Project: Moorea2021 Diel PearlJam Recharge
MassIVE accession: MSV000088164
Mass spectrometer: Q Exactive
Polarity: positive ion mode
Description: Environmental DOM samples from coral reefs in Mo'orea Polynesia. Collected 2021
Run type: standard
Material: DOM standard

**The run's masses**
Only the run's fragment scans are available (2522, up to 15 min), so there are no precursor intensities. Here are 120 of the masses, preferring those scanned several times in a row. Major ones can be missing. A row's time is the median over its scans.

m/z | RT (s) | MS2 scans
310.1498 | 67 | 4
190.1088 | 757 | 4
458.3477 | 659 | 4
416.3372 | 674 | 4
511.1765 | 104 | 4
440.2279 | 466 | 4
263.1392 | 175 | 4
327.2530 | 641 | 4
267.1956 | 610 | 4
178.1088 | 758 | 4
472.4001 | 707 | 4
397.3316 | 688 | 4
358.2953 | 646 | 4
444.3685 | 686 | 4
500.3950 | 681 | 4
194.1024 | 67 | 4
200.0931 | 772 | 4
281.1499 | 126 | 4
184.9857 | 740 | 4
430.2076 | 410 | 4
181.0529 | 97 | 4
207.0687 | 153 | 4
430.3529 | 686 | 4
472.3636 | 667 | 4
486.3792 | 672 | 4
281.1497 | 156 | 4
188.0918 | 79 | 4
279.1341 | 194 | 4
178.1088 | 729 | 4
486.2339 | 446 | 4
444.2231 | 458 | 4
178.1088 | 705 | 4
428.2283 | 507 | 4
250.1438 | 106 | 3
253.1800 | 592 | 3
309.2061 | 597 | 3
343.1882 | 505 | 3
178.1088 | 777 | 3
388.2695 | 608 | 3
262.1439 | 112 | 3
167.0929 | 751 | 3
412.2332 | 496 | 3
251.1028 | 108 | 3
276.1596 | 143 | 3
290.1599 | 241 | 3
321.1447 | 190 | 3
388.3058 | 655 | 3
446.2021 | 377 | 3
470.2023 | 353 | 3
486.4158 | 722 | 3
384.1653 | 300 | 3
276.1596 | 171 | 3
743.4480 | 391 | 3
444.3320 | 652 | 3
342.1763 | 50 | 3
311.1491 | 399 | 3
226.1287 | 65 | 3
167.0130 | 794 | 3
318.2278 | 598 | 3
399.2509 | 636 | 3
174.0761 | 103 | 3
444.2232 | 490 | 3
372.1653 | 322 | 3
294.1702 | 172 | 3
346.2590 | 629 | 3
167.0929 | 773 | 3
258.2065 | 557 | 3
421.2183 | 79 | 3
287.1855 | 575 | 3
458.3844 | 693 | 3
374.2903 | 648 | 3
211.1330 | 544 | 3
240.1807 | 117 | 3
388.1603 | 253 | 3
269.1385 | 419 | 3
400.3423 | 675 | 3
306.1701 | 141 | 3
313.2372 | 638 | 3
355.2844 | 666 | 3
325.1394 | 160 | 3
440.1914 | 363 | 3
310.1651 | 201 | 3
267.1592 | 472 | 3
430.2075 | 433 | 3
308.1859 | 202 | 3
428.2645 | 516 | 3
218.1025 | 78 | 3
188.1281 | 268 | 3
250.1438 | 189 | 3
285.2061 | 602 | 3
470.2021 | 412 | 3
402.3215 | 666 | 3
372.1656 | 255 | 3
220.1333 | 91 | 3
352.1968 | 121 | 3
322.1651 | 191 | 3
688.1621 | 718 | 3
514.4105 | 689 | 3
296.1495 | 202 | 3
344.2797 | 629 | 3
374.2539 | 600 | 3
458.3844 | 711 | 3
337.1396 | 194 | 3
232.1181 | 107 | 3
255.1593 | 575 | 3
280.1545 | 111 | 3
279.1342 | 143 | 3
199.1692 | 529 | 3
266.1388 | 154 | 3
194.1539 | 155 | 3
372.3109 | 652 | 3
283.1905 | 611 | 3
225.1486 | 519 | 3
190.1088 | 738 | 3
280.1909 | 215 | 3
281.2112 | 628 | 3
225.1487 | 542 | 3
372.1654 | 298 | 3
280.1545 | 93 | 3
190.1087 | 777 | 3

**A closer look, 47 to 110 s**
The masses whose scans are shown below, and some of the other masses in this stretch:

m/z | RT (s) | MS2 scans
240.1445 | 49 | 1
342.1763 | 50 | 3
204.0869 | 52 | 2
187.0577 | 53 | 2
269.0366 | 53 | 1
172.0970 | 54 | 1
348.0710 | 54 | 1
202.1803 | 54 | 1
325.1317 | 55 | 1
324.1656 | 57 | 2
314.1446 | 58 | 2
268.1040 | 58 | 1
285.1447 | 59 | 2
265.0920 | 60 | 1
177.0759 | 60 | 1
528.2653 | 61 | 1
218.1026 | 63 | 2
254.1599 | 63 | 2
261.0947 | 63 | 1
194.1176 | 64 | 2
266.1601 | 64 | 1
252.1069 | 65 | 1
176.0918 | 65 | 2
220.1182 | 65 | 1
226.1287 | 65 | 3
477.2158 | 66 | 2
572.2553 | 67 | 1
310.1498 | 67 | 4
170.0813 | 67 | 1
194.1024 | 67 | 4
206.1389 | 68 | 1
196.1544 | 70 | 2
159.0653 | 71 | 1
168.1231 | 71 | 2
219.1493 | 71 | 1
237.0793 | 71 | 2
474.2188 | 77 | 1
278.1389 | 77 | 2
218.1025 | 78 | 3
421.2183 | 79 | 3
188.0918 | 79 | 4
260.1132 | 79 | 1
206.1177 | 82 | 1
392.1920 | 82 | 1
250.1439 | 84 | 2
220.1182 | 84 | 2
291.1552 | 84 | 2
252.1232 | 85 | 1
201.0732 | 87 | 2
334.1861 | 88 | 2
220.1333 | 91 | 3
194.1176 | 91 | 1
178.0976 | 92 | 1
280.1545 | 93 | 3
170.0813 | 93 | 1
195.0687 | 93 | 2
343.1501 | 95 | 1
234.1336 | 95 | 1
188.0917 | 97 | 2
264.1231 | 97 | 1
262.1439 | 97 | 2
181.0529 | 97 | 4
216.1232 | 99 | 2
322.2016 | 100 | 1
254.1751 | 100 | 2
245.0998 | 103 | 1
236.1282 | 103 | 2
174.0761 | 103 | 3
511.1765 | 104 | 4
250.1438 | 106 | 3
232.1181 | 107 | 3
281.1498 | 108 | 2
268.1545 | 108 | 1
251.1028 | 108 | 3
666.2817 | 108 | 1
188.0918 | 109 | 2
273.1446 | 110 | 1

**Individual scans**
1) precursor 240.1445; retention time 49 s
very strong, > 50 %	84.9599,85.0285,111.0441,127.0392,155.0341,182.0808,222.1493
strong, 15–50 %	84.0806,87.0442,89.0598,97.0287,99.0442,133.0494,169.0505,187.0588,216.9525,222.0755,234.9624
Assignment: Tentative composition C9H22NO6+. This spectrum alone may not be enough to confirm it.

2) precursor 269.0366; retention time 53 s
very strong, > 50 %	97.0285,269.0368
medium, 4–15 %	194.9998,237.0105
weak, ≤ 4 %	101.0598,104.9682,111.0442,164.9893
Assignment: Precursor loses CH4O to 237.0105. Formula candidates: C16H10ClO2+ 0.69; C15H10O3P+ 0.15.

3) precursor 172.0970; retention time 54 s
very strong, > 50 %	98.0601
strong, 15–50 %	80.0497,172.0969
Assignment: Ion C8H14NO3+, likely [M+H]+ of C8H13NO3; structure open. Class: Carboxylic acids and derivatives.
Peak formulas, by exact mass: 172.0969: precursor | 98.0601: C5H8NO+ loss of C3H6O2 | 80.0497: C5H6N+ loss of C3H8O3

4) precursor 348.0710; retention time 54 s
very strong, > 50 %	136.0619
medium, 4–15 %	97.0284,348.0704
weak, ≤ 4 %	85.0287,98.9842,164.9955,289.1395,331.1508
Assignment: [M+H]+ of C10H14N5O7P, probably adenosine 5'-monophosphate, Nc1ncnc2c1ncn2C1OC(COP(=O)(O)O)C(O)C1O. Class: Purine nucleotides.
Possible structures for C10H14N5O7P [M+H]+ (probability): adenosine 5'-monophosphate, Nc1ncnc2c1ncn2C1OC(COP(=O)(O)O)C(O)C1O, p=0.78 | 2'-Adenylic acid, Nc1ncnc2c1ncn2C1OC(CO)C(O)C1OP(=O)(O)O, p=0.05 | 3'-AMP, Nc1ncnc2c1ncn2C1OC(CO)C(OP(=O)(O)O)C1O, p=0.04 | 7-(5-O-phosphono-ribofuranosyl)-7H-purin-2-amine, N=c1nc2ncn(C3OC(COP(=O)(O)O)C(O)C3O)c2c[nH]1, p=0.03 | something else, p=0.10
Peak formulas, by exact mass: 348.0704: precursor | 136.0619: C5H6N5+ protonated adenine | 97.0284: C5H5O2+

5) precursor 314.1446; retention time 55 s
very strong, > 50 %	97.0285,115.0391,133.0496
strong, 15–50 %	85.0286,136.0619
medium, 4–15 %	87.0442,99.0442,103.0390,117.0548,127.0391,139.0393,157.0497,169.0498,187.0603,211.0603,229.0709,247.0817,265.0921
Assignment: Ion C11H24NO9+, likely [M+NH4]+ of C11H20O9; structure open. Class: Organooxygen compounds.
Peak formulas, by exact mass: 265.0921: C10H17O8+ | 247.0817: C10H15O7+ | 229.0709: C10H13O6+ | 211.0603: C10H11O5+ | 187.0603: C8H11O5+ | 169.0498: C8H9O4+ | 157.0497: C7H9O4+ | 139.0393: C7H7O3+ | 133.0496: C5H9O4+ loss of C6H15NO5 | 127.0391: C6H7O3+ | 117.0548: C5H9O3+ loss of C6H15NO6 | 115.0391: C5H7O3+ | 103.0390: C4H7O3+ | 99.0442: C5H7O2+ | 97.0285: C5H5O2+ | 87.0442: C4H7O2+ | 85.0286: C4H5O2+

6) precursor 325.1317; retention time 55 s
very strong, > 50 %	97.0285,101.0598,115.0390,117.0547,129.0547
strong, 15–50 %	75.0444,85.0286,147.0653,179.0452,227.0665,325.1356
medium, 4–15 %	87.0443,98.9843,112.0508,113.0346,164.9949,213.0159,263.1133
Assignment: Low-mass fragments fit 147.0653 C6H11O4+, 129.0547 C6H9O3+, 117.0547 C5H9O3+, 115.0390 C5H7O3+, 113.0346 C4H5N2O2+, 112.0508 C4H6N3O+, 101.0598 C5H9O2+, 97.0285 C5H5O2+, 87.0443 C4H7O2+, 85.0286 C4H5O2+, 75.0444 C3H7O2+. Formula candidates: C13H25O7S+ 0.25; C15H22N2O4P+ 0.19.

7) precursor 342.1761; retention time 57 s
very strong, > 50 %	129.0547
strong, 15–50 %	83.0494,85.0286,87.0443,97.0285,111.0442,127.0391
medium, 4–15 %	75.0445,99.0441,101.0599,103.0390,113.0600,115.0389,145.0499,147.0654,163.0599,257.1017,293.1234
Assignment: Ion C13H28NO9+, likely [M+NH4]+ of C13H24O9; structure open.
Peak formulas, by exact mass: 293.1234: C12H21O8+ | 257.1017: C12H17O6+ | 163.0599: C6H11O5+ loss of C7H17NO4 | 147.0654: C6H11O4+ loss of C7H17NO5 | 145.0499: C6H9O4+ | 129.0547: C6H9O3+ | 127.0391: C6H7O3+ | 115.0389: C5H7O3+ | 113.0600: C6H9O2+ | 111.0442: C6H7O2+ | 103.0390: C4H7O3+ | 101.0599: C5H9O2+ | 99.0441: C5H7O2+ | 97.0285: C5H5O2+ | 87.0443: C4H7O2+ | 85.0286: C4H5O2+ | 83.0494: C5H7O+ | 75.0445: C3H7O2+

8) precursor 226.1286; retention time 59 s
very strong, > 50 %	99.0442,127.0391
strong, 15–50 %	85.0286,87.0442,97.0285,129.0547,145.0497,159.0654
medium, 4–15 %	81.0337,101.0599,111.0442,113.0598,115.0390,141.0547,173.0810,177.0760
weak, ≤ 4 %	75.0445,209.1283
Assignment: Ion C8H20NO6+, likely [M+NH4]+ of C8H16O6; structure open. Class: Organooxygen compounds.
Peak formulas, by exact mass: 177.0760: C7H13O5+ | 173.0810: C8H13O4+ loss of 2 H2O + NH3 | 159.0654: C7H11O4+ | 145.0497: C6H9O4+ | 141.0547: C7H9O3+ | 129.0547: C6H9O3+ | 127.0391: C6H7O3+ | 115.0390: C5H7O3+ | 113.0598: C6H9O2+ | 111.0442: C6H7O2+ | 101.0599: C5H9O2+ | 99.0442: C5H7O2+ | 97.0285: C5H5O2+ | 87.0442: C4H7O2+ | 85.0286: C4H5O2+ | 81.0337: C5H5O+

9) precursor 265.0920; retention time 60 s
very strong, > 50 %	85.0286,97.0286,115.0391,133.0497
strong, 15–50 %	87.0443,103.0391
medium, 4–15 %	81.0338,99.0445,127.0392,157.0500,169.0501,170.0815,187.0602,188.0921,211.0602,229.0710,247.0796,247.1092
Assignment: Composition C10H17O8+; not identified further.
Peak formulas, by exact mass: 229.0710: C10H13O6+ loss of 2 H2O | 211.0602: C10H11O5+ loss of 3 H2O | 187.0602: C8H11O5+ loss of C2H6O3 | 169.0501: C8H9O4+ | 157.0500: C7H9O4+ loss of C3H8O4 | 133.0497: C5H9O4+ loss of C5H8O4 | 127.0392: C6H7O3+ loss of C4H10O5 | 115.0391: C5H7O3+ loss of C5H10O5 | 103.0391: C4H7O3+ loss of C6H10O5 | 99.0445: C5H7O2+ loss of C5H10O6 | 97.0286: C5H5O2+ loss of C5H12O6 | 87.0443: C4H7O2+ loss of C6H10O6 | 85.0286: C4H5O2+ loss of C6H12O6 | 81.0338: C5H5O+ loss of C5H12O7

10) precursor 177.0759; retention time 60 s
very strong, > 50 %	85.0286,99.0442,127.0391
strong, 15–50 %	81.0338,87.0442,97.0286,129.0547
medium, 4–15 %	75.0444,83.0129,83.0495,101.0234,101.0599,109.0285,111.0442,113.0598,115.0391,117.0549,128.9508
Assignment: Composition C7H13O5+; not identified further. May be an in-source fragment.
Peak formulas, by exact mass: 129.0547: C6H9O3+ loss of CH4O2 | 127.0391: C6H7O3+ | 117.0549: C5H9O3+ loss of C2H4O2 | 115.0391: C5H7O3+ loss of C2H6O2 | 113.0598: C6H9O2+ loss of CH2O2 + H2O | 111.0442: C6H7O2+ | 109.0285: C6H5O2+ | 101.0599: C5H9O2+ loss of C2H4O3 | 101.0234: C4H5O3+ loss of C3H8O2 | 99.0442: C5H7O2+ loss of C2H6O3 | 97.0286: C5H5O2+ | 87.0442: C4H7O2+ loss of C3H6O3 | 85.0286: C4H5O2+ loss of C3H8O3 | 83.0495: C5H7O+ loss of C2H6O4 | 83.0129: C4H3O2+ | 81.0338: C5H5O+ | 75.0444: C3H7O2+ loss of C4H6O3

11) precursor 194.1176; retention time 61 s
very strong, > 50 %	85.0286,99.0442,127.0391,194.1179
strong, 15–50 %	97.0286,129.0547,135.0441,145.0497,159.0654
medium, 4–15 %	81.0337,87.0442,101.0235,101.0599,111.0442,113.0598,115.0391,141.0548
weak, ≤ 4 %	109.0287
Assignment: Precursor loses C3H9N to 135.0441. Low-mass fragments fit 113.0598 C6H9O2+, 101.0599 C5H9O2+, 99.0442 C5H7O2+, 97.0286 C5H5O2+, 87.0442 C4H7O2+, 85.0286 C4H5O2+, 81.0337 C5H5O+.

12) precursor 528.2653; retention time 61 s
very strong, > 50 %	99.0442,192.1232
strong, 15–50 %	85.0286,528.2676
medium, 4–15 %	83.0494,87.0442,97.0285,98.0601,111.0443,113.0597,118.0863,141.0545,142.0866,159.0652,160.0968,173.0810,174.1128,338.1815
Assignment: Ion C22H42NO13+, likely [M+H]+ of C22H41NO13; structure open. Class: Organooxygen compounds.
Peak formulas, by exact mass: 528.2676: precursor | 338.1815: C14H28NO8+ loss of C8H14O5 | 192.1232: C8H18NO4+ | 174.1128: C8H16NO3+ | 173.0810: C8H13O4+ | 160.0968: C7H14NO3+ | 159.0652: C7H11O4+ | 142.0866: C7H12NO2+ | 141.0545: C7H9O3+ | 118.0863: C5H12NO2+ | 113.0597: C6H9O2+ | 111.0443: C6H7O2+ | 99.0442: C5H7O2+ | 98.0601: C5H8NO+ | 97.0285: C5H5O2+ | 87.0442: C4H7O2+ | 85.0286: C4H5O2+ | 83.0494: C5H7O+

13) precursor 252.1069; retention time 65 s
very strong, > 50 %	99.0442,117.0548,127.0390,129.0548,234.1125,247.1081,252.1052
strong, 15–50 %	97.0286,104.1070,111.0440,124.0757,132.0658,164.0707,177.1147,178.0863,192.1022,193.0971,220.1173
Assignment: Low-mass fragments fit 132.0658 C5H10NO3+, 129.0548 C6H9O3+, 124.0757 C7H10NO+, 117.0548 C5H9O3+, 111.0440 C6H7O2+, 104.1070 C5H14NO+, 99.0442 C5H7O2+, 97.0286 C5H5O2+.

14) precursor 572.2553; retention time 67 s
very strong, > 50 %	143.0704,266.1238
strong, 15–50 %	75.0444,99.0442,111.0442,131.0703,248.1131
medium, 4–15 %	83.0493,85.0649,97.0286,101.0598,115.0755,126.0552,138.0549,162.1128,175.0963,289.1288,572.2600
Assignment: Tentative composition C23H42NO15+.
Peak formulas, by exact mass: 572.2600: precursor | 289.1288: C13H21O7+ | 266.1238: C10H20NO7+ | 248.1131: C10H18NO6+ | 175.0963: C8H15O4+ | 162.1128: C7H16NO3+ | 143.0704: C7H11O3+ | 138.0549: C7H8NO2+ | 131.0703: C6H11O3+ | 126.0552: C6H8NO2+ | 115.0755: C6H11O2+ | 111.0442: C6H7O2+ | 101.0598: C5H9O2+ | 99.0442: C5H7O2+ | 97.0286: C5H5O2+ | 85.0649: C5H9O+ | 83.0493: C5H7O+ | 75.0444: C3H7O2+

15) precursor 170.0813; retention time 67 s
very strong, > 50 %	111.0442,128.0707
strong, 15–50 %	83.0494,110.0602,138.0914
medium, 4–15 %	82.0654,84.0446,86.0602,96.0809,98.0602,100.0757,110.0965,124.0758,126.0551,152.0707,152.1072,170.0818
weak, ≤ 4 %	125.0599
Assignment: Composition C8H12NO3+; not identified further. May be an in-source fragment.
Peak formulas, by exact mass: 170.0818: precursor | 152.0707: C8H10NO2+ loss of H2O | 128.0707: C6H10NO2+ loss of C2H2O | 126.0551: C6H8NO2+ loss of C2H4O | 124.0758: C7H10NO+ loss of CH2O2 | 111.0442: C6H7O2+ loss of C2H5NO | 110.0602: C6H8NO+ loss of C2H4O2 | 100.0757: C5H10NO+ loss of C3H2O2 | 98.0602: C5H8NO+ loss of C3H4O2 | 96.0809: C6H10N+ loss of C2H2O3 | 86.0602: C4H8NO+ loss of C4H4O2 | 84.0446: C4H6NO+ loss of C4H6O2 | 83.0494: C5H7O+ loss of C3H5NO2 | 82.0654: C5H8N+ loss of C3H4O3

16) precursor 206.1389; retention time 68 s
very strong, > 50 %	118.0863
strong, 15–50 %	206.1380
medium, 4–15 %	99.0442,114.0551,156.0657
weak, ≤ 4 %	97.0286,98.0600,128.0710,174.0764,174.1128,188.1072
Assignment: Ion C9H20NO4+, likely [M+H]+ of C9H19NO4; structure open.
Peak formulas, by exact mass: 206.1380: precursor | 118.0863: C5H12NO2+ loss of C4H8O2 | 99.0442: C5H7O2+

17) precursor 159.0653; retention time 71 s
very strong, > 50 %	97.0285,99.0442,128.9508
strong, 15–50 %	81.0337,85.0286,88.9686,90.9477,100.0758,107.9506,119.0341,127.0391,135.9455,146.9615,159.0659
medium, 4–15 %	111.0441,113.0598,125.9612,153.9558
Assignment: Composition C7H11O4+; not identified further. May be an in-source fragment.
Peak formulas, by exact mass: 159.0659: precursor | 127.0391: C6H7O3+ loss of CH4O | 119.0341: C4H7O4+ loss of C3H4 | 113.0598: C6H9O2+ loss of CH2O2 | 111.0441: C6H7O2+ loss of CH4O2 | 99.0442: C5H7O2+ loss of C2H4O2 | 97.0285: C5H5O2+ loss of C2H6O2 | 85.0286: C4H5O2+ loss of C3H6O2 | 81.0337: C5H5O+ loss of C2H6O3

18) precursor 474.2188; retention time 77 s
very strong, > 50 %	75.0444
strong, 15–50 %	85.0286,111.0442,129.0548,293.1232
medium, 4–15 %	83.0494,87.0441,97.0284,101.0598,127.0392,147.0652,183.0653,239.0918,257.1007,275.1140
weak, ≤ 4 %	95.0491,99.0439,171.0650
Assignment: Ion C18H36NO13+, likely [M+NH4]+ of C18H32O13; structure open.
Peak formulas, by exact mass: 293.1232: C12H21O8+ loss of C6H15NO5 | 239.0918: C12H15O5+ | 183.0653: C9H11O4+ | 147.0652: C6H11O4+ | 129.0548: C6H9O3+ | 127.0392: C6H7O3+ | 111.0442: C6H7O2+ | 101.0598: C5H9O2+ | 97.0284: C5H5O2+ | 87.0441: C4H7O2+ | 85.0286: C4H5O2+ | 83.0494: C5H7O+ | 75.0444: C3H7O2+

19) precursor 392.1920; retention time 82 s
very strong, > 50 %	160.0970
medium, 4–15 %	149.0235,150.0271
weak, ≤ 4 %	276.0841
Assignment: Formula candidates: C17H30NO9+ 0.89. Top candidate: [M+NH4]+ of C17H26O9. Assuming C17H30NO9+: assigned product ions: 160.0970 C7H14NO3+, 149.0235 C8H5O3+.

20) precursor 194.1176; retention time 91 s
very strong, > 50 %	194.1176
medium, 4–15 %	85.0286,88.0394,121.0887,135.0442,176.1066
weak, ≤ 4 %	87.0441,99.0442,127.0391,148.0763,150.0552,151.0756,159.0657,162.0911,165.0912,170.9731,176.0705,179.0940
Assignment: Ion C11H16NO2+, likely [M+H]+ of C11H15NO2; structure open.
Peak formulas, by exact mass: 194.1176: precursor | 179.0940: C10H13NO2+• | 176.1066: C11H14NO+ loss of H2O | 165.0912: C10H13O2+ loss of CH3N | 162.0911: C10H12NO+ loss of CH4O | 151.0756: C9H11O2+ loss of C2H5N | 150.0552: C8H8NO2+ loss of C3H8 | 148.0763: C9H10NO+ loss of C2H6O | 135.0442: C8H7O2+ loss of C3H9N | 121.0887: C8H11N+• | 99.0442: C5H7O2+ loss of C6H9N | 88.0394: C3H6NO2+ loss of C8H10 | 87.0441: C4H7O2+ loss of C7H9N | 85.0286: C4H5O2+ loss of C7H11N

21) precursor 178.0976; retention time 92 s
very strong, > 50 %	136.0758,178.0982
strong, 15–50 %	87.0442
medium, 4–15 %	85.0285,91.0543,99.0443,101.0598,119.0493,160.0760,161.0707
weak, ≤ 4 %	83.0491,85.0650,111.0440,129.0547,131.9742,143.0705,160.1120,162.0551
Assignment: Composition C9H12N3O+; not identified further.
Peak formulas, by exact mass: 178.0982: precursor | 161.0707: C9H9N2O+ loss of NH3 | 136.0758: C8H10NO+ loss of CH2N2 | 119.0493: C8H7O+ loss of CH5N3 | 91.0543: C7H7+ loss of C2H5N3O | 85.0650: C5H9O+ loss of C4H3N3

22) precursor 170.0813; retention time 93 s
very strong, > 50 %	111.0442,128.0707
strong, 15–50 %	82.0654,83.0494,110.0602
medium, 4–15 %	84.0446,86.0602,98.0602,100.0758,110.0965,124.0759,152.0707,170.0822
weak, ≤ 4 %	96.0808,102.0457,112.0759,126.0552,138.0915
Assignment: Composition C8H12NO3+; not identified further. May be an in-source fragment.
Peak formulas, by exact mass: 170.0822: precursor | 152.0707: C8H10NO2+ loss of H2O | 128.0707: C6H10NO2+ loss of C2H2O | 124.0759: C7H10NO+ loss of CH2O2 | 111.0442: C6H7O2+ loss of C2H5NO | 110.0602: C6H8NO+ loss of C2H4O2 | 100.0758: C5H10NO+ loss of C3H2O2 | 98.0602: C5H8NO+ loss of C3H4O2 | 86.0602: C4H8NO+ loss of C4H4O2 | 84.0446: C4H6NO+ loss of C4H6O2 | 83.0494: C5H7O+ loss of C3H5NO2 | 82.0654: C5H8N+ loss of C3H4O3

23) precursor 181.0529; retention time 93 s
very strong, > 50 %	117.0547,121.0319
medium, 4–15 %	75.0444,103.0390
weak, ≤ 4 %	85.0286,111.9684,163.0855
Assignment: Tentative composition C6H13O4S+.
Peak formulas, by exact mass: 121.0319: C4H9O2S+ loss of C2H4O2 | 117.0547: C5H9O3+ loss of CH4OS | 103.0390: C4H7O3+ loss of C2H6OS | 75.0444: C3H7O2+ loss of C3H6O2S

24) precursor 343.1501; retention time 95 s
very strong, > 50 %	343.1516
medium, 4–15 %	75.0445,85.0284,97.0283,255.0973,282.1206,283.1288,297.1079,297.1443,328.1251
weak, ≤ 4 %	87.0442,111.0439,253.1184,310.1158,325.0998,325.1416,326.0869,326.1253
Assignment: Ion C15H23N2O7+, likely [M+H]+ of C15H22N2O7; structure open. Class: Carboxylic acids and derivatives.
Peak formulas, by exact mass: 343.1516: precursor | 310.1158: C14H18N2O6+• | 297.1443: C14H21N2O5+ loss of CH2O2 | 297.1079: C13H17N2O6+ loss of C2H6O | 283.1288: C13H19N2O5+ loss of C2H4O2 | 282.1206: C13H18N2O5+• | 255.0973: C11H15N2O5+ loss of C4H8O2 | 253.1184: C12H17N2O4+ loss of C3H6O3 | 111.0439: C6H7O2+ | 97.0283: C5H5O2+ | 87.0442: C4H7O2+ | 85.0284: C4H5O2+ | 75.0445: C3H7O2+

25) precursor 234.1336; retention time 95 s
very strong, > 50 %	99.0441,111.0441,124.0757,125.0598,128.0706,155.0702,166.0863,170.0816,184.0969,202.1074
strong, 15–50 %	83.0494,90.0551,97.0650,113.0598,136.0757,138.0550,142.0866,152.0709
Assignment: Ion C10H20NO5+, likely [M+H]+ of C10H19NO5; structure open.
Peak formulas, by exact mass: 202.1074: C9H16NO4+ loss of CH4O | 184.0969: C9H14NO3+ | 170.0816: C8H12NO3+ | 166.0863: C9H12NO2+ | 155.0702: C8H11O3+ | 152.0709: C8H10NO2+ | 142.0866: C7H12NO2+ loss of C3H8O3 | 138.0550: C7H8NO2+ | 136.0757: C8H10NO+ | 128.0706: C6H10NO2+ loss of C4H10O3 | 125.0598: C7H9O2+ | 124.0757: C7H10NO+ | 113.0598: C6H9O2+ loss of C4H11NO3 | 111.0441: C6H7O2+ | 99.0441: C5H7O2+ loss of C5H13NO3 | 97.0650: C6H9O+ loss of C4H11NO4 | 90.0551: C3H8NO2+ loss of C7H12O3 | 83.0494: C5H7O+ loss of C5H13NO4

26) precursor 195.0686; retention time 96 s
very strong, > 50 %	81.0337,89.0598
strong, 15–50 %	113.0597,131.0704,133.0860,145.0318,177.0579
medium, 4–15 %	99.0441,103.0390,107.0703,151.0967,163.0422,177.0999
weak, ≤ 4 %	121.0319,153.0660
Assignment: Composition C7H15O4S+; not identified further.
Peak formulas, by exact mass: 177.0579: C7H13O3S+ loss of H2O | 163.0422: C6H11O3S+ loss of CH4O | 151.0967: C6H15O4+ loss of CS | 145.0318: C6H9O2S+ | 133.0860: C6H13O3+ loss of CH2OS | 131.0704: C6H11O3+ loss of CH4OS | 113.0597: C6H9O2+ | 107.0703: C4H11O3+ loss of C3H4OS | 103.0390: C4H7O3+ loss of C3H8OS | 99.0441: C5H7O2+ | 89.0598: C4H9O2+ loss of C3H6O2S | 81.0337: C5H5O+

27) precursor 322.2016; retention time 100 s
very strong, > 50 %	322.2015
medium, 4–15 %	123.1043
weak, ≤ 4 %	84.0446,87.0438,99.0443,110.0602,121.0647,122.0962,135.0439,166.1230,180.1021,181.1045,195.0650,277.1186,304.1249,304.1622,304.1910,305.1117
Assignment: Ion C18H28NO4+, likely [M+H]+ of C18H27NO4; structure open.
Peak formulas, by exact mass: 322.2015: precursor | 304.1910: C18H26NO3+ loss of H2O | 195.0650: C10H11O4+ loss of C8H17N | 180.1021: C10H14NO2+ loss of C8H14O2 | 166.1230: C10H16NO+ loss of C8H12O3 | 135.0439: C8H7O2+ loss of C10H21NO2 | 122.0962: C8H12N+ | 121.0647: C8H9O+ | 110.0602: C6H8NO+ | 99.0443: C5H7O2+ | 87.0438: C4H7O2+ | 84.0446: C4H6NO+

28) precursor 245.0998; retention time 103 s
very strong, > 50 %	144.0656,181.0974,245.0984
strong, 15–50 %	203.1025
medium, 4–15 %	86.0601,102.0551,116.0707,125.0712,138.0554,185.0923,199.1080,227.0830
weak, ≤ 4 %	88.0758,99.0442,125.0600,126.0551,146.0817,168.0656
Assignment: Tentative composition C9H18NaO6+. This ion alone may not settle the call.

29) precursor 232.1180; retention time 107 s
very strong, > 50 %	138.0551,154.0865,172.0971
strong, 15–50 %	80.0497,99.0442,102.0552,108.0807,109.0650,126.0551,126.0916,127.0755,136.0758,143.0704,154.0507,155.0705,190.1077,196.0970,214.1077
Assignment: Ion C10H18NO5+, likely [M+H]+ of C10H17NO5; structure open.
Peak formulas, by exact mass: 214.1077: C10H16NO4+ loss of H2O | 196.0970: C10H14NO3+ loss of 2 H2O | 190.1077: C8H16NO4+ loss of C2H2O | 172.0971: C8H14NO3+ loss of C2H4O2 | 155.0705: C8H11O3+ loss of C2H7NO2 | 154.0865: C8H12NO2+ loss of C2H6O3 | 154.0507: C7H8NO3+ | 143.0704: C7H11O3+ loss of C3H7NO2 | 138.0551: C7H8NO2+ | 136.0758: C8H10NO+ | 127.0755: C7H11O2+ loss of C3H7NO3 | 126.0916: C7H12NO+ loss of C3H6O4 | 126.0551: C6H8NO2+ loss of C4H10O3 | 109.0650: C7H9O+ loss of C3H9NO4 | 108.0807: C7H10N+ loss of C3H8O5 | 102.0552: C4H8NO2+ loss of C6H10O3 | 99.0442: C5H7O2+ loss of C5H11NO3 | 80.0497: C5H6N+ loss of C5H12O5

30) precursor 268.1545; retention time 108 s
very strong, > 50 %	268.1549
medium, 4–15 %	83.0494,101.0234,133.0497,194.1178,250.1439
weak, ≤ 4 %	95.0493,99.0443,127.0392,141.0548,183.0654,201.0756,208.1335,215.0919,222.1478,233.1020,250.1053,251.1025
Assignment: Composition C14H22NO4+; not identified further.
Peak formulas, by exact mass: 268.1549: precursor | 250.1439: C14H20NO3+ loss of H2O | 208.1335: C12H18NO2+ loss of C2H4O2 | 194.1178: C11H16NO2+ loss of C3H6O2 | 183.0654: C9H11O4+ loss of C5H11N | 141.0548: C7H9O3+ loss of C7H13NO | 133.0497: C5H9O4+ loss of C9H13N | 127.0392: C6H7O3+ loss of C8H15NO | 101.0234: C4H5O3+ loss of C10H17NO | 99.0443: C5H7O2+ loss of C9H15NO2 | 95.0493: C6H7O+ loss of C8H15NO3 | 83.0494: C5H7O+ loss of C9H15NO3

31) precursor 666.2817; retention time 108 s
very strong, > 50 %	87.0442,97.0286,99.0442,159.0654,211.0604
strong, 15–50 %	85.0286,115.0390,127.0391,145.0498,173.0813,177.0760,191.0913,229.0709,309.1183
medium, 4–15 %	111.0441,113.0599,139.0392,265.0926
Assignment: Ion C25H48NO19+, likely [M+NH4]+ of C25H44O19; structure open. Class: Organooxygen compounds.
Peak formulas, by exact mass: 309.1183: C12H21O9+ | 265.0926: C10H17O8+ | 229.0709: C10H13O6+ | 211.0604: C10H11O5+ | 191.0913: C8H15O5+ | 177.0760: C7H13O5+ | 173.0813: C8H13O4+ | 159.0654: C7H11O4+ | 145.0498: C6H9O4+ | 139.0392: C7H7O3+ | 127.0391: C6H7O3+ | 115.0390: C5H7O3+ | 113.0599: C6H9O2+ | 111.0441: C6H7O2+ | 99.0442: C5H7O2+ | 97.0286: C5H5O2+ | 87.0442: C4H7O2+ | 85.0286: C4H5O2+

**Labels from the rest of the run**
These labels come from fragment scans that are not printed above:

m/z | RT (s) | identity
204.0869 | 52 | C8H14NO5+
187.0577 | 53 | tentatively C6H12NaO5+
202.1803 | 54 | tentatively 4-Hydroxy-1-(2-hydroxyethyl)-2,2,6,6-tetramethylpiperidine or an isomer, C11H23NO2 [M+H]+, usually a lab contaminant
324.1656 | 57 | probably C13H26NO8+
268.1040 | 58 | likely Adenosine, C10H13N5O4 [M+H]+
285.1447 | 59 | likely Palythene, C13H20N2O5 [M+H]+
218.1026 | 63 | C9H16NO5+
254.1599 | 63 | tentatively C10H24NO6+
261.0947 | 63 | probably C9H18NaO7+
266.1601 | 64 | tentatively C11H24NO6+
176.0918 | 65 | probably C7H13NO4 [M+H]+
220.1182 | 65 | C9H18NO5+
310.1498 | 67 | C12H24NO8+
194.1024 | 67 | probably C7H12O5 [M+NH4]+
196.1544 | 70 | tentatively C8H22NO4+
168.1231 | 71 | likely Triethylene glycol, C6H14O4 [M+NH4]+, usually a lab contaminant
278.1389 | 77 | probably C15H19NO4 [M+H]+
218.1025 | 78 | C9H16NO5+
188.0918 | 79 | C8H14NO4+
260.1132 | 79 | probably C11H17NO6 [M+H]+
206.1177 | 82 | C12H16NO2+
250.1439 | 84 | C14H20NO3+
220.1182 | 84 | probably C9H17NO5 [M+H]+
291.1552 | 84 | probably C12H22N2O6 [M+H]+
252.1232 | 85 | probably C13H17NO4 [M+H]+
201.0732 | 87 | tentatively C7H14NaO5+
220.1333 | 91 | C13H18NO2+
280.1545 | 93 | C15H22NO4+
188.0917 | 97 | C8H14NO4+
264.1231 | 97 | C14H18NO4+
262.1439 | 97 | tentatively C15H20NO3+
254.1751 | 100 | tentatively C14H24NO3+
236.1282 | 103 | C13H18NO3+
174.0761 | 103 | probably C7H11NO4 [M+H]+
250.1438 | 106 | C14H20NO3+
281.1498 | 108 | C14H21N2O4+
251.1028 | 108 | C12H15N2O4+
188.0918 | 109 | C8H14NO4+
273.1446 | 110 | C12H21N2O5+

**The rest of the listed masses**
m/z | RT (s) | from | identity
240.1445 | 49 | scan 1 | tentatively C9H22NO6+
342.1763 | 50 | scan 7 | probably C13H24O9 [M+NH4]+
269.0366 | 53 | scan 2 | no label
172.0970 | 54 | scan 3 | probably C8H13NO3 [M+H]+
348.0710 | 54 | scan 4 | likely adenosine 5'-monophosphate, C10H14N5O7P [M+H]+
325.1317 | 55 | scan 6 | no label
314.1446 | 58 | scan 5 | probably C11H20O9 [M+NH4]+
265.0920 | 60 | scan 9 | C10H17O8+
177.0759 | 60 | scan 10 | C7H13O5+
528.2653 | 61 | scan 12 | probably C22H41NO13 [M+H]+
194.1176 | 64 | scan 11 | no label
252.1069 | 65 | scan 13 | no label
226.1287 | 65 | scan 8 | probably C8H16O6 [M+NH4]+
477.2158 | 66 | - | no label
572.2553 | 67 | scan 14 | tentatively C23H42NO15+
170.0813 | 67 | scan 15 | C8H12NO3+
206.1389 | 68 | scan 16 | probably C9H19NO4 [M+H]+
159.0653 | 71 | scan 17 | C7H11O4+
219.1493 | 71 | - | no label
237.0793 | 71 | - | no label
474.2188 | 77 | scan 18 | probably C18H32O13 [M+NH4]+
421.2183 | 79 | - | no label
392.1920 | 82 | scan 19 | no label
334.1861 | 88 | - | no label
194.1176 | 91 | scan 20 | probably C11H15NO2 [M+H]+
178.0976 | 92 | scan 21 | C9H12N3O+
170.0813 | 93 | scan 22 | C8H12NO3+
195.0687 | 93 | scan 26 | C7H15O4S+
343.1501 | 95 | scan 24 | probably C15H22N2O7 [M+H]+
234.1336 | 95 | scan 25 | probably C10H19NO5 [M+H]+
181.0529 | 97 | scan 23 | tentatively C6H13O4S+
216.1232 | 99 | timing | probably [M+H-H2O]+ of the molecule that gives 234.1336 (C10H19NO5)
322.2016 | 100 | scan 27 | probably C18H27NO4 [M+H]+
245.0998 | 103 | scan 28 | tentatively C9H18NaO6+
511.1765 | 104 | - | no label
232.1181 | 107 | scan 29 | probably C10H17NO5 [M+H]+
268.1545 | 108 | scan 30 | C14H22NO4+
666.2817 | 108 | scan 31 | probably C25H44O19 [M+NH4]+

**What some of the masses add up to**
- At 95 s, 2 masses probably come from one molecule, C10H19NO5: 234.1336 [M+H]+ and 216.1232 [M+H-H2O]+.